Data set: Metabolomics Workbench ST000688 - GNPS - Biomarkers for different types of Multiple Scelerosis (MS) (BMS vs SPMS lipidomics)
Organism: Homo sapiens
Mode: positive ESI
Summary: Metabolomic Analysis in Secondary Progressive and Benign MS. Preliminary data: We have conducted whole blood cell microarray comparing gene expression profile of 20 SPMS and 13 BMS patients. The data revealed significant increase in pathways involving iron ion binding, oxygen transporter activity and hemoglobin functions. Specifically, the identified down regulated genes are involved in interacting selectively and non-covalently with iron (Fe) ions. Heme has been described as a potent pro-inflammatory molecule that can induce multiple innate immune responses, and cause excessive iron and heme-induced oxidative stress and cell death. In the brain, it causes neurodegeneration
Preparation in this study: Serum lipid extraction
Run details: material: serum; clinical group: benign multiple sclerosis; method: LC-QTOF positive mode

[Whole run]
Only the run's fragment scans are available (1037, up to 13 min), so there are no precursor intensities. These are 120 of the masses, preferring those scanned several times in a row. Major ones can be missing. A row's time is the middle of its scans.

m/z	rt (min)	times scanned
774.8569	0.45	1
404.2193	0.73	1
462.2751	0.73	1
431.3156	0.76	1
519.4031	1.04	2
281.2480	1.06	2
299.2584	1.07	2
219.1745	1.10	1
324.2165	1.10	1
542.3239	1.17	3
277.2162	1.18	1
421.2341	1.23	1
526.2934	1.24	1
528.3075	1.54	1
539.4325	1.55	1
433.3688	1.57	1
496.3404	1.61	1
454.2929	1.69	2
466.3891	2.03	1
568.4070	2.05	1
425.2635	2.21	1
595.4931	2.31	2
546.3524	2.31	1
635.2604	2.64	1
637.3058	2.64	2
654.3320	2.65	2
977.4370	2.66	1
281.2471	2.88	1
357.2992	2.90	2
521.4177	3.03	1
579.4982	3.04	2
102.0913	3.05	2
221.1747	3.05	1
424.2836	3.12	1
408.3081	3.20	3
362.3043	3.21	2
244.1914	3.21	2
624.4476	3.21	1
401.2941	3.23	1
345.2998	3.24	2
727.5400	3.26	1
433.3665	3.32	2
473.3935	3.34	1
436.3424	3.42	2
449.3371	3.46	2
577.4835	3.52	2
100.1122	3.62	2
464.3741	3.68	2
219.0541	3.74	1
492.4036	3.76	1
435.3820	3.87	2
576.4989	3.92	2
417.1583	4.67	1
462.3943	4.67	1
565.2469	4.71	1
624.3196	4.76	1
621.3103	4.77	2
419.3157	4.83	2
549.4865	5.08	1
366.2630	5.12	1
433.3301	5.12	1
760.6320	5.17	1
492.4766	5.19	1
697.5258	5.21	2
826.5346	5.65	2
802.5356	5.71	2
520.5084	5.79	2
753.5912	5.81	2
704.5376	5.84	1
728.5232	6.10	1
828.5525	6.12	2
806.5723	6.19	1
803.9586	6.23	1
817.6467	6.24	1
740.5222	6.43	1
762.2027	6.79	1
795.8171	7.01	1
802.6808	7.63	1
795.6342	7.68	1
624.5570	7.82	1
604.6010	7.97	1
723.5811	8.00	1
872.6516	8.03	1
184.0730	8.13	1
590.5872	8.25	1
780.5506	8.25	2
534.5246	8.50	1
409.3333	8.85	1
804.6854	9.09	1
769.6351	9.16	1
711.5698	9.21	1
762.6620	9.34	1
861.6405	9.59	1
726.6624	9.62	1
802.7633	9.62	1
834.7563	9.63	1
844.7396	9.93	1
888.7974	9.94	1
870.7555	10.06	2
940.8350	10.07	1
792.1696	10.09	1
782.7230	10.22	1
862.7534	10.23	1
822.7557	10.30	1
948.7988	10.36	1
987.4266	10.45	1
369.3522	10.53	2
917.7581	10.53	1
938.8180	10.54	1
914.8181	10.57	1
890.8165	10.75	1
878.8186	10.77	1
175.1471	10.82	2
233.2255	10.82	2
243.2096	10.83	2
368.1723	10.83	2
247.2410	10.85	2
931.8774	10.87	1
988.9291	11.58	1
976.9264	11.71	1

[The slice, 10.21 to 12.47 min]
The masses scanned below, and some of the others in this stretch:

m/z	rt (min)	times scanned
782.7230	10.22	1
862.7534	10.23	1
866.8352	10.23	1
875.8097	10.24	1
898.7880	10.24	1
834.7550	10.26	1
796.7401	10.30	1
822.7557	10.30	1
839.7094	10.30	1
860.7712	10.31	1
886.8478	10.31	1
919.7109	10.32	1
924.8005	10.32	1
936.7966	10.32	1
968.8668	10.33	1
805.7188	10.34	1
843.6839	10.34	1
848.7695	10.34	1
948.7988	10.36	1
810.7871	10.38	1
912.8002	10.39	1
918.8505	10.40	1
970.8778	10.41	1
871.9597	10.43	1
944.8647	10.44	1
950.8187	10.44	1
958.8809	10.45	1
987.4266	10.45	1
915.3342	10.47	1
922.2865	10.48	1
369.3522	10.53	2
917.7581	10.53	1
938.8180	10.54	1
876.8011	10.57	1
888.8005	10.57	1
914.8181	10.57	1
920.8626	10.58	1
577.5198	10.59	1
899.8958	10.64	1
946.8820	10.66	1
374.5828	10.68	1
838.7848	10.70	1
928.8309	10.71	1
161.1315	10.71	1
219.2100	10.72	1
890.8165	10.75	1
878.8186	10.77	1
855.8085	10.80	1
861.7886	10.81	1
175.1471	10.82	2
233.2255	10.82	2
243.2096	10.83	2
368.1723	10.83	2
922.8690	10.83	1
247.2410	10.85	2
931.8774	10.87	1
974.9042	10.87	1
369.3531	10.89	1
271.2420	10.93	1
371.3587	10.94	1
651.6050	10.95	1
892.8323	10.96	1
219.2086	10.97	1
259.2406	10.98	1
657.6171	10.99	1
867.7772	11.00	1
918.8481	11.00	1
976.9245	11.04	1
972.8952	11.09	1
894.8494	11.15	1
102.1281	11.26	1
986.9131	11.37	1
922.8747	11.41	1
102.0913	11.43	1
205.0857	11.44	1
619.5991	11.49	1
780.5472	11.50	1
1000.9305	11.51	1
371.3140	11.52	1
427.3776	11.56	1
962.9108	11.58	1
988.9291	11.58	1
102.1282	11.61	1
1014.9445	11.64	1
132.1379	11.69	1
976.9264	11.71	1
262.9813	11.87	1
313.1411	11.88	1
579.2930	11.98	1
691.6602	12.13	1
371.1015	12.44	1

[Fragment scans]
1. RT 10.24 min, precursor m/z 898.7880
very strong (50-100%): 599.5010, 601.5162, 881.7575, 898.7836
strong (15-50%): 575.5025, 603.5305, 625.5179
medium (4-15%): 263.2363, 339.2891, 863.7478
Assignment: Level 3: TG 54:5 | C57H100O6 | [M+NH4]+.
Peaks: 898.7836 = C57H104NO6+ (precursor) | 881.7575 = C57H101O6+ loss of NH3 | 863.7478 = C57H99O5+ loss of H2O + NH3 | 625.5179 = C41H69O4+ | 603.5305 = C39H71O4+ | 601.5162 = C39H69O4+ | 599.5010 = C39H67O4+ | 575.5025 = C37H67O4+ | 339.2891 = C21H39O3+ | 263.2363 = C18H31O+

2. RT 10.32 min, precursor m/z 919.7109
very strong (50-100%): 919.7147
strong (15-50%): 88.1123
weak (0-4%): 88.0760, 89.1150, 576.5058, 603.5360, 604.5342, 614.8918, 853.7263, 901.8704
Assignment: Comes out with scan 1, and the two masses fit one molecule, C57H100O6, as [M+NH4]+ there and [M+K]+ here. So this ion is probably C57H100KO6+.

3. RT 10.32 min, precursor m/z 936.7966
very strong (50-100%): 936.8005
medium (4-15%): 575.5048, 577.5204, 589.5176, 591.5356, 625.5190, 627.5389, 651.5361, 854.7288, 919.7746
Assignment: Ion formula C60H106NO6+; adduct and structure open. (p = 0.98). Likely class: Glycerolipids.
Peaks: 936.8005 = C60H106NO6+ (precursor) | 919.7746 = C60H103O6+ loss of NH3 | 854.7288 = C55H98O6+• | 651.5361 = C43H71O4+ | 625.5190 = C41H69O4+ | 591.5356 = C38H71O4+ | 589.5176 = C38H69O4+ | 577.5204 = C37H69O4+ | 575.5048 = C37H67O4+

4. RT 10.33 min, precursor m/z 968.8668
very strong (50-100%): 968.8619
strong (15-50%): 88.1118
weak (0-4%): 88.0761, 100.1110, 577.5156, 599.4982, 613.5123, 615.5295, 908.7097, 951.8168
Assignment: Best ion formula, uncertain: C62H114NO6+. A better scan would help confirm this. (p = 0.75).
Peaks: 968.8619 = C62H114NO6+ (precursor) | 577.5156 = C37H69O4+

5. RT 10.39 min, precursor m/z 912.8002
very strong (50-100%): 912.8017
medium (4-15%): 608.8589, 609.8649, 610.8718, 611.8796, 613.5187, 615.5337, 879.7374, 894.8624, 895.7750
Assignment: Ion formula C58H106NO6+; adduct and structure open. (p = 0.97). Likely class: Glycerolipids. A better scan would help confirm this.
Peaks: 912.8017 = C58H106NO6+ (precursor) | 895.7750 = C58H103O6+ loss of NH3 | 615.5337 = C40H71O4+ | 613.5187 = C40H69O4+

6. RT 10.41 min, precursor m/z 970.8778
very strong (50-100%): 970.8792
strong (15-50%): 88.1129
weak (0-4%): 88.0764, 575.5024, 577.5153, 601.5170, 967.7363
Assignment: Best ion formula, uncertain: C62H116NO6+. A better scan would help confirm this. (p = 0.80).
Peaks: 970.8792 = C62H116NO6+ (precursor) | 601.5170 = C39H69O4+ | 577.5153 = C37H69O4+ | 575.5024 = C37H67O4+

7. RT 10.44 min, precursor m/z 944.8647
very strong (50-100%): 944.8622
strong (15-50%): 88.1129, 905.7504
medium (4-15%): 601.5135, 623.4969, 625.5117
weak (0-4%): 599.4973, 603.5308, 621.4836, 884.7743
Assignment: Best ion formula, uncertain: C60H114NO6+.

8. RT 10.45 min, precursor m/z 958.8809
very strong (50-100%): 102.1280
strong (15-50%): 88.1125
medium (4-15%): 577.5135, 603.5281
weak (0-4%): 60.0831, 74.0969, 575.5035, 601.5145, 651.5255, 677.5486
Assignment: By mass alone: 102.1280 C6H16N+, 88.1125 C5H14N+.

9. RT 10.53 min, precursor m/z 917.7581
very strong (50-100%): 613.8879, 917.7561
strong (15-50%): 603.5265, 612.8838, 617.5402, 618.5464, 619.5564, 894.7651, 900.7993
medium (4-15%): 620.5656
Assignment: Ion formula C58H102NaO6+; adduct and structure open. This ion alone may not settle the call.

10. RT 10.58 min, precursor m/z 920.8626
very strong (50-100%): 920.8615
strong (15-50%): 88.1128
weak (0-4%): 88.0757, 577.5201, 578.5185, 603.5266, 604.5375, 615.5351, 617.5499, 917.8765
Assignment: Ion formula C58H114NO6+; adduct and structure open. (p = 0.97). Likely class: Glycerolipids.
Peaks: 920.8615 = C58H114NO6+ (precursor) | 577.5201 = C37H69O4+

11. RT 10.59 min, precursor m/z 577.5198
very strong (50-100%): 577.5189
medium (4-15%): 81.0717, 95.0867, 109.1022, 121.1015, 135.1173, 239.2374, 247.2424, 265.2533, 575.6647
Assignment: Ion formula C37H69O4+; adduct and structure open. (p = 1.00). Likely class: Glycerolipids.
Peaks: 577.5189 = C37H69O4+ (precursor) | 265.2533 = C18H33O+ | 247.2424 = C18H31+ | 239.2374 = C16H31O+ | 135.1173 = C10H15+ | 121.1015 = C9H13+ | 109.1022 = C8H13+

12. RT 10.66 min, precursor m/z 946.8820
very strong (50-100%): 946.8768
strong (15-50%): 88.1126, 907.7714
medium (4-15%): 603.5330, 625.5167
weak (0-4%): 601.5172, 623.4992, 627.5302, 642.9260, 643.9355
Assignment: Best ion formula, uncertain: C60H116NO6+.

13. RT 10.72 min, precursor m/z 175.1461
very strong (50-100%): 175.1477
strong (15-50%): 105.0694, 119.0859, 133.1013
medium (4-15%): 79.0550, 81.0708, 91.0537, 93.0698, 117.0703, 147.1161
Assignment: By mass alone: 147.1161 C11H15+, 105.0694 C8H9+, 93.0698 C7H9+, 91.0537 C7H7+, 81.0708 C6H9+. Often a marker: 91.0537 (benzyl or tropylium); isomers are possible.

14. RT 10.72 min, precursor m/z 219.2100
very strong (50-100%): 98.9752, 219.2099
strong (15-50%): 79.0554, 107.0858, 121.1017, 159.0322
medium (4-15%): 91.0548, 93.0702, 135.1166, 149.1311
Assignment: Best ion formula, uncertain: C16H27+.

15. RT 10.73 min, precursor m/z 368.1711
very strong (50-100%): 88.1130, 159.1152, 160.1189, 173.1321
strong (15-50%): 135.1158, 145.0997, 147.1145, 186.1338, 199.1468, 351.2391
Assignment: By mass alone: 173.1321 C13H17+, 88.1130 C5H14N+.

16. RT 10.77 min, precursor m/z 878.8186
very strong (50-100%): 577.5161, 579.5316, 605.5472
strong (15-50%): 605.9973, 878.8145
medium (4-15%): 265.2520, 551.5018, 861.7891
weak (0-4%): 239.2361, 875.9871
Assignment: Lipid: TG 52:1 (C55H104O6, [M+NH4]+).
Peaks: 878.8145 = C55H108NO6+ (precursor) | 861.7891 = C55H105O6+ loss of NH3 | 605.5472 = C39H73O4+ | 579.5316 = C37H71O4+ | 577.5161 = C37H69O4+ | 551.5018 = C35H67O4+ | 265.2520 = C18H33O+

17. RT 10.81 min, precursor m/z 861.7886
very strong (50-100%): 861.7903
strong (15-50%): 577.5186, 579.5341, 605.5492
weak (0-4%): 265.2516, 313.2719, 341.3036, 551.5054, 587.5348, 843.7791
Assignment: Comes out with scan 16, and the two masses fit one molecule, C55H104O6, as [M+NH4]+ there and [M+H]+ here. The ion is then C55H105O6+.
Peaks: 861.7903 = C55H105O6+ (precursor) | 843.7791 = C55H103O5+ loss of H2O | 605.5492 = C39H73O4+ | 579.5341 = C37H71O4+ | 577.5186 = C37H69O4+

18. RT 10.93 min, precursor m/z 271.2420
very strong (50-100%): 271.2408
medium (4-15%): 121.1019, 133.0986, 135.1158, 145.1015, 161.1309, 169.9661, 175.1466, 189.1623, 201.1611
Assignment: Best ion formula, uncertain: C20H31+.

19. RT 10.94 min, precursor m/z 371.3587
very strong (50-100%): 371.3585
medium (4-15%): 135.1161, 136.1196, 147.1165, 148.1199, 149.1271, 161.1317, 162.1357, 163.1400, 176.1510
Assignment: Best ion formula, uncertain: C27H45+. The selected precursor is its M+2 isotope peak.

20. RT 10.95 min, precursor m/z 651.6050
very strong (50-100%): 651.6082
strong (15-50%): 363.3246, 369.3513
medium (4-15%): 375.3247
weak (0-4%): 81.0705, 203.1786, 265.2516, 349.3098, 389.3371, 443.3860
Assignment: A weak lead: CE 18:1, C45H78O2, [M+H]+. (p = 0.58).
Peaks: 651.6082 = C45H79O2+ (precursor) | 443.3860 = C30H51O2+ | 375.3247 = C25H43O2+ | 369.3513 = C27H45+ | 363.3246 = C24H43O2+ | 349.3098 = C23H41O2+ | 265.2516 = C18H33O+ | 203.1786 = C15H23+ | 81.0705 = C6H9+

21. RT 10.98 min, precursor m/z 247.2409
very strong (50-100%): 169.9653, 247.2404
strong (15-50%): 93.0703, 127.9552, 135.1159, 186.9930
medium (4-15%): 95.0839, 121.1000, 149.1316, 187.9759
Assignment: Ion formula C18H31+; adduct and structure open.

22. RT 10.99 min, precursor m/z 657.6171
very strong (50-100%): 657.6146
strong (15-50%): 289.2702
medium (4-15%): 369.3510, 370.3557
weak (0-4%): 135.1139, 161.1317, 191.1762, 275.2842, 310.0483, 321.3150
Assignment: By mass alone: 161.1317 C12H17+.

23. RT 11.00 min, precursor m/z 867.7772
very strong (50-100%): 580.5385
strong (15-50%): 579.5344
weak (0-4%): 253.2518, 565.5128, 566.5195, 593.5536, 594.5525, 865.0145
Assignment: Best ion formula, uncertain: C55H104NaO5+.

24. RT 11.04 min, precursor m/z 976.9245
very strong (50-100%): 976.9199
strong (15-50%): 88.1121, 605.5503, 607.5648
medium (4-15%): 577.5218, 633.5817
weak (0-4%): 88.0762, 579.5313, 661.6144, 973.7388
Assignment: Best ion formula, uncertain: C62H122NO6+. (p = 0.70).
Peaks: 976.9199 = C62H122NO6+ (precursor) | 661.6144 = C43H81O4+ | 633.5817 = C41H77O4+ | 607.5648 = C39H75O4+ | 605.5503 = C39H73O4+ | 579.5313 = C37H71O4+ | 577.5218 = C37H69O4+

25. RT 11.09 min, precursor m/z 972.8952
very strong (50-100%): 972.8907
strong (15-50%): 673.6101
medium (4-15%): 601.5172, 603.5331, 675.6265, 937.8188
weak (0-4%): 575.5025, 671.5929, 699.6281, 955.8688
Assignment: Level 3: TG 59:3 | C62H114O6 | [M+NH4]+. Only the total of carbons and double bonds is known.
Peaks: 972.8907 = C62H118NO6+ (precursor) | 955.8688 = C62H115O6+ loss of NH3 | 699.6281 = C46H83O4+ | 675.6265 = C44H83O4+ | 673.6101 = C44H81O4+ | 671.5929 = C44H79O4+ | 603.5331 = C39H71O4+ | 601.5172 = C39H69O4+ | 575.5025 = C37H67O4+

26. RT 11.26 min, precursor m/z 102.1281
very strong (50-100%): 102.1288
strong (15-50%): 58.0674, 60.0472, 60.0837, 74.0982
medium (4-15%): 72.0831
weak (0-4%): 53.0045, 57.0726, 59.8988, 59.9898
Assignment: Best ion formula, uncertain: C6H16N+. Much of the strong signal is not assigned to this ion.

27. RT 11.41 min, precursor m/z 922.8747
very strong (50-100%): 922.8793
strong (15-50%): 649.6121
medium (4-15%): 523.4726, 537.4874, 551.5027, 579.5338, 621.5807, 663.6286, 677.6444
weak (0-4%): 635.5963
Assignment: Level 3: TG 55:0 | C58H112O6 | [M+NH4]+.
Peaks: 922.8793 = C58H116NO6+ (precursor) | 677.6444 = C44H85O4+ | 663.6286 = C43H83O4+ | 649.6121 = C42H81O4+ | 635.5963 = C41H79O4+ | 621.5807 = C40H77O4+ | 579.5338 = C37H71O4+ | 551.5027 = C35H67O4+ | 537.4874 = C34H65O4+ | 523.4726 = C33H63O4+

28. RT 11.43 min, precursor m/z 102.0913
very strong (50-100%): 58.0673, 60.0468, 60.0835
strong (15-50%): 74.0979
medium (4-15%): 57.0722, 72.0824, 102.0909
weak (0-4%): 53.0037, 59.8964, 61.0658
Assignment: Best ion formula, uncertain: C5H12NO+. Much of the strong signal is not assigned to this ion.

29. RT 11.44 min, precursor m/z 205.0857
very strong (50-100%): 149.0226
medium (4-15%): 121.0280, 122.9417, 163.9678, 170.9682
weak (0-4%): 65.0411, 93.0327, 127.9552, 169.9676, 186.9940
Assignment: [M+H-H2O]+ of C12H14O4; probably Monobutyl phthalate, CCCCOC(=O)c1ccccc1C(=O)O or a near isomer. (p = 0.83). Likely class: Benzene and substituted derivatives.
Peaks: 149.0226 = C8H5O3+ loss of C4H8 | 121.0280 = C7H5O2+ loss of C5H8O
Chance of each structure for C12H14O4 [M+H-H2O]+: 0.40 Monobutyl phthalate, CCCCOC(=O)c1ccccc1C(=O)O | 0.60 other

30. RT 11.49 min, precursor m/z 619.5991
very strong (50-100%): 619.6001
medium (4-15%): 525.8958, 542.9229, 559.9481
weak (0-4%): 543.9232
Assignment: Likely inorganic or metal-containing ion. A better scan would help confirm this. (p = 0.78)

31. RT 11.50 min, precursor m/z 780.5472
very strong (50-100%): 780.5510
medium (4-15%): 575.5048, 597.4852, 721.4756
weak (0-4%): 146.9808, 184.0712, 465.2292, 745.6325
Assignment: Likely formula C42H80NO8P ([M+Na]+, ion C42H80NNaO8P+). (p = 0.81). Likely class: Glycerophospholipids.
Peaks: 780.5510 = C42H80NNaO8P+ (precursor) | 721.4756 = C39H71NaO8P+ loss of C3H9N | 575.5048 = C37H67O4+ | 146.9808 = C2H5NaO4P+

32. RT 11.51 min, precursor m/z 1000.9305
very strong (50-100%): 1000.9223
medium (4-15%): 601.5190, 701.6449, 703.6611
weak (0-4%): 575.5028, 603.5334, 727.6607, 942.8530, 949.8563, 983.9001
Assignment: Lipid: TG 61:3 (C64H118O6, [M+NH4]+).
Peaks: 1000.9223 = C64H122NO6+ (precursor) | 983.9001 = C64H119O6+ loss of NH3 | 942.8530 = C60H112NO6+ loss of C4H10 | 727.6607 = C48H87O4+ | 703.6611 = C46H87O4+ | 701.6449 = C46H85O4+ | 603.5334 = C39H71O4+ | 601.5190 = C39H69O4+ | 575.5028 = C37H67O4+

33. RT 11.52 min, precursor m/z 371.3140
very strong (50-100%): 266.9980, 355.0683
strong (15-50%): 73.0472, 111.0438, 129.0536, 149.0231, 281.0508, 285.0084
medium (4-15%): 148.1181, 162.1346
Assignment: Not annotated.

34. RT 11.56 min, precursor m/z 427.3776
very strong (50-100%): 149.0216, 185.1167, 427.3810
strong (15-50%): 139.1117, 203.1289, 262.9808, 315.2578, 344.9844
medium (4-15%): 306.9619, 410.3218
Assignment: Likely formula C26H50O4 ([M+H]+, ion C26H51O4+).

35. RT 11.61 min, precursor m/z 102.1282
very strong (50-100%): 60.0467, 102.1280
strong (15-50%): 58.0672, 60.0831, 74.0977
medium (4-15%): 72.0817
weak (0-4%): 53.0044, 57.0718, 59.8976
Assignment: Best ion formula, uncertain: C6H16N+. Much of the strong signal is not assigned to this ion.

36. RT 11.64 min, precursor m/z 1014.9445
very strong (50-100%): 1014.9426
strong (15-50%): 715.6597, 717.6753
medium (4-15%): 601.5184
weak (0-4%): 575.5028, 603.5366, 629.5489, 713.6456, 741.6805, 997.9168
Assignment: [M+NH4]+ of TG 62:3, C65H120O6 (rule-based lipid annotation).
Peaks: 1014.9426 = C65H124NO6+ (precursor) | 997.9168 = C65H121O6+ loss of NH3 | 717.6753 = C47H89O4+ | 715.6597 = C47H87O4+ | 713.6456 = C47H85O4+ | 629.5489 = C41H73O4+ | 603.5366 = C39H71O4+ | 601.5184 = C39H69O4+ | 575.5028 = C37H67O4+

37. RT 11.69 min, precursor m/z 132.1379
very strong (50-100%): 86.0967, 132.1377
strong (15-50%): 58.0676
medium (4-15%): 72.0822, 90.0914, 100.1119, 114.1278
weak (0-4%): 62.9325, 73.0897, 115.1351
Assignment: Likely formula C7H17NO ([M+H]+, ion C7H18NO+). (p = 0.78). Likely class: Organonitrogen compounds.
Peaks: 132.1377 = C7H18NO+ (precursor) | 114.1278 = C7H16N+ loss of H2O | 100.1119 = C6H14N+ loss of CH4O | 90.0914 = C4H12NO+ loss of C3H6 | 86.0967 = C5H12N+ loss of C2H6O
Chance of each structure for C7H17NO [M+H]+: 0.13 N-methyl-N-propylpropan-1-amine oxide, CCC[N+](C)([O-])CCC (in silico) | 0.87 other

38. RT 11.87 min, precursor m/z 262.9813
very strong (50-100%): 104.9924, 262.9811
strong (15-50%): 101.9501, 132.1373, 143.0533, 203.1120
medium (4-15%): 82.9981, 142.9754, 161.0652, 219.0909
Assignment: No confident match or formula.

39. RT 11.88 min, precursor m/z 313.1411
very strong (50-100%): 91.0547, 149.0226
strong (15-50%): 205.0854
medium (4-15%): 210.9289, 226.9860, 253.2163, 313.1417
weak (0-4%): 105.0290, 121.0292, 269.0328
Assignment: [M+H]+ of C19H20O4; probably Benzyl butyl phthalate, CCCCOC(=O)c1ccccc1C(=O)OCc1ccccc1 or a near isomer. (p = 0.80). Likely class: Benzene and substituted derivatives.
Peaks: 313.1417 = C19H21O4+ (precursor) | 205.0854 = C12H13O3+ | 149.0226 = C8H5O3+ | 91.0547 = C7H7+
Chance of each structure for C19H20O4 [M+H]+: 0.44 Benzyl butyl phthalate, CCCCOC(=O)c1ccccc1C(=O)OCc1ccccc1 | 0.56 other

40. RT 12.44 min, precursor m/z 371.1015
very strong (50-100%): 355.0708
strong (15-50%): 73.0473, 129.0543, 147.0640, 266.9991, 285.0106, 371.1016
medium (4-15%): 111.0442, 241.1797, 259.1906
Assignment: Likely siloxane background ion. (p = 0.95)

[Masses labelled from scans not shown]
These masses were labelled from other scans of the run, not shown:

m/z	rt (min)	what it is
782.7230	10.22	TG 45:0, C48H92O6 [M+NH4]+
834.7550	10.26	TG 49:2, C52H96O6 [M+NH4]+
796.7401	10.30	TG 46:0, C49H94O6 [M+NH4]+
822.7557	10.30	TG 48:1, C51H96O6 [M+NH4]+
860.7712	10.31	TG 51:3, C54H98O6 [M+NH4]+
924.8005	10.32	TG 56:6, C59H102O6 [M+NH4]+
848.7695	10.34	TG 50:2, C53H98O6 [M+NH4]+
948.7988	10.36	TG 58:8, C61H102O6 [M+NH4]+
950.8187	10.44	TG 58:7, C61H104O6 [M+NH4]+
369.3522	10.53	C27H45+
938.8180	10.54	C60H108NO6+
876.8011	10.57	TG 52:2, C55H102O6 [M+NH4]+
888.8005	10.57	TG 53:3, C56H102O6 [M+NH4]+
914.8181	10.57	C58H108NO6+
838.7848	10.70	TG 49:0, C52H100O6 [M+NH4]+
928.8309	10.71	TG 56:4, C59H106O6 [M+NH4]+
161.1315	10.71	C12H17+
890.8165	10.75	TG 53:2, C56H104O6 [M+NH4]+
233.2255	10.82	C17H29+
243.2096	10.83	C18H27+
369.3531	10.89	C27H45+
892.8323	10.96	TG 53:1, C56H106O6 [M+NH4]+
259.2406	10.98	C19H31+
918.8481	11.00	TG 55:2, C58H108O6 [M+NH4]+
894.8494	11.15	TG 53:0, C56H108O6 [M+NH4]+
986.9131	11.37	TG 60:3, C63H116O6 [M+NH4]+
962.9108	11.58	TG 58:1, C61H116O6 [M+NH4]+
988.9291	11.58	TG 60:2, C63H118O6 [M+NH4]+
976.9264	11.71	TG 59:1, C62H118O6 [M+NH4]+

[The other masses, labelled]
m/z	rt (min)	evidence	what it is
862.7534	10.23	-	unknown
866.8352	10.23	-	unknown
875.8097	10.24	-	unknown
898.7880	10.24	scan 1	TG 54:5, C57H100O6 [M+NH4]+
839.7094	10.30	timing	probably [M+Na]+ of the molecule that gives 834.7550 (TG 49:2)
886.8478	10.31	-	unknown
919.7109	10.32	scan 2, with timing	probably [M+K]+ of the molecule that gives 898.7880 (TG 54:5)
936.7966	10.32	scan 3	C60H106NO6+
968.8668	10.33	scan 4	tentatively C62H114NO6+
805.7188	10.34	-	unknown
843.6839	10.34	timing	probably [M+K]+ of the molecule that gives 822.7557 (TG 48:1)
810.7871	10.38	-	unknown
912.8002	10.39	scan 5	probably C58H106NO6+
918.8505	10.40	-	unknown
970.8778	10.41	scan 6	tentatively C62H116NO6+
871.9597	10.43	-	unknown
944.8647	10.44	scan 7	tentatively C60H114NO6+
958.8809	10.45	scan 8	unknown
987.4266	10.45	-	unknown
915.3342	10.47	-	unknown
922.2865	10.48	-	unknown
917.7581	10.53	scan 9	probably C58H102NaO6+
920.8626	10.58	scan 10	C58H114NO6+
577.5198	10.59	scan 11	C37H69O4+
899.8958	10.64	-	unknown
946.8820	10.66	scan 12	tentatively C60H116NO6+
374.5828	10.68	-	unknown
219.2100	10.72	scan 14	tentatively C16H27+
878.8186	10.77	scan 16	TG 52:1, C55H104O6 [M+NH4]+
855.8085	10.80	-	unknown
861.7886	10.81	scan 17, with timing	probably [M+H]+ of the molecule that gives 878.8186 (TG 52:1)
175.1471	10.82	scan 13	unknown
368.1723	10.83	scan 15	unknown
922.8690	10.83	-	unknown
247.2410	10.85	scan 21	probably C18H31+
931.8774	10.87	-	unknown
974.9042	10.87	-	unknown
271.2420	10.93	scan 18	tentatively C20H31+
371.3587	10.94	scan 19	perhaps an isotope peak of C27H45+
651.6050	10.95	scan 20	tentatively CE 18:1, C45H78O2 [M+H]+
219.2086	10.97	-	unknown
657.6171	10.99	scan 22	unknown
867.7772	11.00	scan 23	tentatively C55H104NaO5+
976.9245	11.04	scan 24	tentatively C62H122NO6+
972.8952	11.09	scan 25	TG 59:3, C62H114O6 [M+NH4]+
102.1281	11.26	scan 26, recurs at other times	tentatively C6H16N+ (the spectrum may be mixed) (perhaps background, or a peak's tail)
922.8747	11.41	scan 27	TG 55:0, C58H112O6 [M+NH4]+
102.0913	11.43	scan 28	tentatively C5H12NO+ (the spectrum may be mixed)
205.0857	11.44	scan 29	likely Monobutyl phthalate or an isomer, C12H14O4 [M+H-H2O]+, usually a lab contaminant
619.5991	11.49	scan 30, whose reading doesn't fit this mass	unknown
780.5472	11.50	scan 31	probably C42H80NO8P [M+Na]+
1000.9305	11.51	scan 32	TG 61:3, C64H118O6 [M+NH4]+
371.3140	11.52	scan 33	unknown
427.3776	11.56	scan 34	probably C26H50O4 [M+H]+
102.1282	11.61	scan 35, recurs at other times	tentatively C6H16N+ (the spectrum may be mixed) (perhaps background, or a peak's tail)
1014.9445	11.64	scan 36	TG 62:3, C65H120O6 [M+NH4]+
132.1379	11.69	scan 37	probably C7H17NO [M+H]+
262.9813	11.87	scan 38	unknown
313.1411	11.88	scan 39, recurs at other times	likely Benzyl butyl phthalate or an isomer, C19H20O4 [M+H]+, usually a lab contaminant (perhaps background, or a peak's tail)
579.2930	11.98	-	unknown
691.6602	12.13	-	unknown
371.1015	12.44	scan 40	probably a siloxane background ion

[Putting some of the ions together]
- At 10.24 min, 2 masses probably come from one molecule, TG 54:5 (C57H100O6): 898.7880 [M+NH4]+ and 919.7109 [M+K]+.
- At 10.26 min, 2 masses probably come from one molecule, TG 49:2 (C52H96O6): 834.7550 [M+NH4]+ and 839.7094 [M+Na]+.
- At 10.30 min, 2 masses probably come from one molecule, TG 48:1 (C51H96O6): 822.7557 [M+NH4]+ and 843.6839 [M+K]+.
- At 10.77 min, 2 masses probably come from one molecule, TG 52:1 (C55H104O6): 878.8186 [M+NH4]+ and 861.7886 [M+H]+.